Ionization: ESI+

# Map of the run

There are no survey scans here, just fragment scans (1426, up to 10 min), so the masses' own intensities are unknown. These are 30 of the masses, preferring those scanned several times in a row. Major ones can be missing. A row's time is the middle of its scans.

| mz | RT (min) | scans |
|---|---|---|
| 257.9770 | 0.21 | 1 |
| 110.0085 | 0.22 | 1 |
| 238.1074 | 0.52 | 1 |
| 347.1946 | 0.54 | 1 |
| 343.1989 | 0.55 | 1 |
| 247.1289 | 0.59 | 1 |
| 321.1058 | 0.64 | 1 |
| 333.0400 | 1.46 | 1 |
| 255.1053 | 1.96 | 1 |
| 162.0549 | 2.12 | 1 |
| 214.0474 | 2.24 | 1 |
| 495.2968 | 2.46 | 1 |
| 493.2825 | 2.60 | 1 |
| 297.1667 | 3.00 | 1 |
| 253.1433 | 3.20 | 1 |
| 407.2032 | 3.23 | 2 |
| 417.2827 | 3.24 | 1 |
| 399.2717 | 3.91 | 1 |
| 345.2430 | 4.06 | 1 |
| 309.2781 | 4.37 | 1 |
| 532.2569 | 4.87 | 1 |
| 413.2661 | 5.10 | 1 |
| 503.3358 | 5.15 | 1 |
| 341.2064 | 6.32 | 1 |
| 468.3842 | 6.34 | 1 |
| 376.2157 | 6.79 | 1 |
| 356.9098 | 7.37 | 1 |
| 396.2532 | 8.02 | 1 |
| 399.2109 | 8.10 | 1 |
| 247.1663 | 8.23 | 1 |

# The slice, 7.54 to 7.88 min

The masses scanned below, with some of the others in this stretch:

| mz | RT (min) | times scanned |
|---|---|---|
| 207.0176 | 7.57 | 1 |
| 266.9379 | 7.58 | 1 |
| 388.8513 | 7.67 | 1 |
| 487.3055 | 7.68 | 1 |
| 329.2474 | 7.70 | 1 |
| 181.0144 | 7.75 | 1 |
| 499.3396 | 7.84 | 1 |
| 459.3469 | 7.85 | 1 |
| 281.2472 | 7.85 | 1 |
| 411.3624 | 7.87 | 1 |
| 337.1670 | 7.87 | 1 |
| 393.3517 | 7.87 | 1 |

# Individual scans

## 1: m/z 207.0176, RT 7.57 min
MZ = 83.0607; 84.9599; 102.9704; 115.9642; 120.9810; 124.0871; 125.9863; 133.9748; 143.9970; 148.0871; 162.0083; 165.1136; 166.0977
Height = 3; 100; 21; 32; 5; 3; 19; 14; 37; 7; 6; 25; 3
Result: Reads as inorganic or metal-containing ion. Estimated probability 0.80.

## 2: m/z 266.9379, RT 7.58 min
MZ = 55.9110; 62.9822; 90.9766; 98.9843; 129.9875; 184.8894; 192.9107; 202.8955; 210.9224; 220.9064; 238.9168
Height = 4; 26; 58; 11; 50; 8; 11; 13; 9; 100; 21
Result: Reads as inorganic or metal-containing ion. Estimated probability 0.80.

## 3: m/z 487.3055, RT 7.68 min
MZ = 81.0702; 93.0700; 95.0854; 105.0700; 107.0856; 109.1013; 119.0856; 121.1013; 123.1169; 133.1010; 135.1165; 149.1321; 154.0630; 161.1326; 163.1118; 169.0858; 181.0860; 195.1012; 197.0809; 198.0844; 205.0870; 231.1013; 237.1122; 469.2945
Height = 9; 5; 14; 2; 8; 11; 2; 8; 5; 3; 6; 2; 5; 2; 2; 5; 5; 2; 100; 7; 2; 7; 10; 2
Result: The ion is C29H43O6+. Estimated probability 1.00. Class: Prenol lipids.
Peaks: m/z 237.1122 C13H17O4+; m/z 231.1013 C14H15O3+; m/z 197.0809 C10H13O4+; m/z 181.0860 C10H13O3+; m/z 169.0858 C9H13O3+; m/z 135.1165 C10H15+; m/z 123.1169 C9H15+; m/z 121.1013 C9H13+; m/z 109.1013 C8H13+; m/z 107.0856 C8H11+; m/z 95.0854 C7H11+; m/z 93.0700 C7H9+; m/z 81.0702 C6H9+

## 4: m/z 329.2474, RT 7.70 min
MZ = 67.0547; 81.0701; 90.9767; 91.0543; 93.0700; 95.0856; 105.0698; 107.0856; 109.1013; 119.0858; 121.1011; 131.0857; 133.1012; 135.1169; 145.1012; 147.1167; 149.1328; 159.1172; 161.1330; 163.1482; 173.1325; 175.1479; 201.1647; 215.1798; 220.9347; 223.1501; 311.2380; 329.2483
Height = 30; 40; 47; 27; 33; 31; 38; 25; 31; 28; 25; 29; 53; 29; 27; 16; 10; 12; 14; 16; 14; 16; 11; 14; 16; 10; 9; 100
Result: The ion is C22H33O2+. Estimated probability 1.00.
Peaks: m/z 329.2483 C22H33O2+ precursor; m/z 311.2380 C22H31O+ loss of H2O; m/z 215.1798 C16H23+; m/z 201.1647 C15H21+; m/z 175.1479 C13H19+; m/z 173.1325 C13H17+; m/z 163.1482 C12H19+; m/z 161.1330 C12H17+; m/z 159.1172 C12H15+; m/z 149.1328 C11H17+; m/z 147.1167 C11H15+; m/z 145.1012 C11H13+; m/z 135.1169 C10H15+; m/z 133.1012 C10H13+; m/z 131.0857 C10H11+; m/z 121.1011 C9H13+; m/z 119.0858 C9H11+; m/z 109.1013 C8H13+; m/z 107.0856 C8H11+; m/z 105.0698 C8H9+; m/z 95.0856 C7H11+; m/z 93.0700 C7H9+; m/z 91.0543 C7H7+; m/z 81.0701 C6H9+; m/z 67.0547 C5H7+

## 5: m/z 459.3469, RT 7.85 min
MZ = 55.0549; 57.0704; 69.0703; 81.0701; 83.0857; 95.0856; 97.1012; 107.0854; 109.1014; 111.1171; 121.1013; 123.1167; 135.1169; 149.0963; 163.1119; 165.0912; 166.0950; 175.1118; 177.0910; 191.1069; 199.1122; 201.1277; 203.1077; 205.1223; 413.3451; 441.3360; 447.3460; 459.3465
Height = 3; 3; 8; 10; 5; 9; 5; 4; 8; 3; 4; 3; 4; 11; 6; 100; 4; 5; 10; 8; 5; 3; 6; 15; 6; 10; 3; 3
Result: The ion is C29H47O4+. Estimated probability 1.00. Class: Prenol lipids.
Peaks: m/z 459.3465 C29H47O4+ precursor; m/z 441.3360 C29H45O3+ loss of H2O; m/z 205.1223 C13H17O2+; m/z 203.1077 C13H15O2+; m/z 199.1122 C14H15O+; m/z 191.1069 C12H15O2+; m/z 177.0910 C11H13O2+; m/z 175.1118 C12H15O+; m/z 165.0912 C10H13O2+; m/z 163.1119 C11H15O+; m/z 149.0963 C10H13O+; m/z 135.1169 C10H15+; m/z 121.1013 C9H13+; m/z 109.1014 C8H13+; m/z 97.1012 C7H13+; m/z 95.0856 C7H11+; m/z 83.0857 C6H11+; m/z 81.0701 C6H9+; m/z 69.0703 C5H9+

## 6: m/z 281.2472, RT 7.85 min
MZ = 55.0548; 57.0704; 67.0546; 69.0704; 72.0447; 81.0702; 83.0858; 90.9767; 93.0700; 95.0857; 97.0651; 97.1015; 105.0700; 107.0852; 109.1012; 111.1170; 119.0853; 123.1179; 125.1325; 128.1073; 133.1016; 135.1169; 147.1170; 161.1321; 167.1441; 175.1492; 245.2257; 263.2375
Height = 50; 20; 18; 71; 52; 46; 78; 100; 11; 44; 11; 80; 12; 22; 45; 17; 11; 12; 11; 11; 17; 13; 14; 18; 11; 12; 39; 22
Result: The ion is C18H33O2+. Estimated probability 1.00. Class: Fatty Acyls.
Peaks: m/z 263.2375 C18H31O+ loss of H2O; m/z 245.2257 C18H29+ loss of 2 H2O; m/z 167.1441 C11H19O+; m/z 147.1170 C11H15+; m/z 135.1169 C10H15+; m/z 133.1016 C10H13+; m/z 125.1325 C9H17+; m/z 123.1179 C9H15+; m/z 119.0853 C9H11+; m/z 111.1170 C8H15+; m/z 109.1012 C8H13+; m/z 107.0852 C8H11+; m/z 105.0700 C8H9+; m/z 97.1015 C7H13+; m/z 97.0651 C6H9O+; m/z 95.0857 C7H11+; m/z 93.0700 C7H9+; m/z 83.0858 C6H11+; m/z 81.0702 C6H9+; m/z 69.0704 C5H9+; m/z 67.0546 C5H7+; m/z 57.0704 C4H9+; m/z 55.0548 C4H7+

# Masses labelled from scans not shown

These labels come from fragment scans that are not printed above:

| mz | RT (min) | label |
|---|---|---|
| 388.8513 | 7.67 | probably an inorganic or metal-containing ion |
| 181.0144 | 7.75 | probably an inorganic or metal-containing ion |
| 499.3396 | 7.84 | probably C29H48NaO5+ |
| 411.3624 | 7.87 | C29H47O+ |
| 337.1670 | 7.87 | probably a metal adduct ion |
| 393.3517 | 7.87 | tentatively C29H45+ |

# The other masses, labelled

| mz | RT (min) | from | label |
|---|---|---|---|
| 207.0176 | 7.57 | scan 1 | probably an inorganic or metal-containing ion |
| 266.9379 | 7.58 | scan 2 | probably an inorganic or metal-containing ion |
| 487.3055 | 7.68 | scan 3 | C29H43O6+ |
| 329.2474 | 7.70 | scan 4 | C22H33O2+ |
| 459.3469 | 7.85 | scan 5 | C29H47O4+ |
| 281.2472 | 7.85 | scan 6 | C18H33O2+ |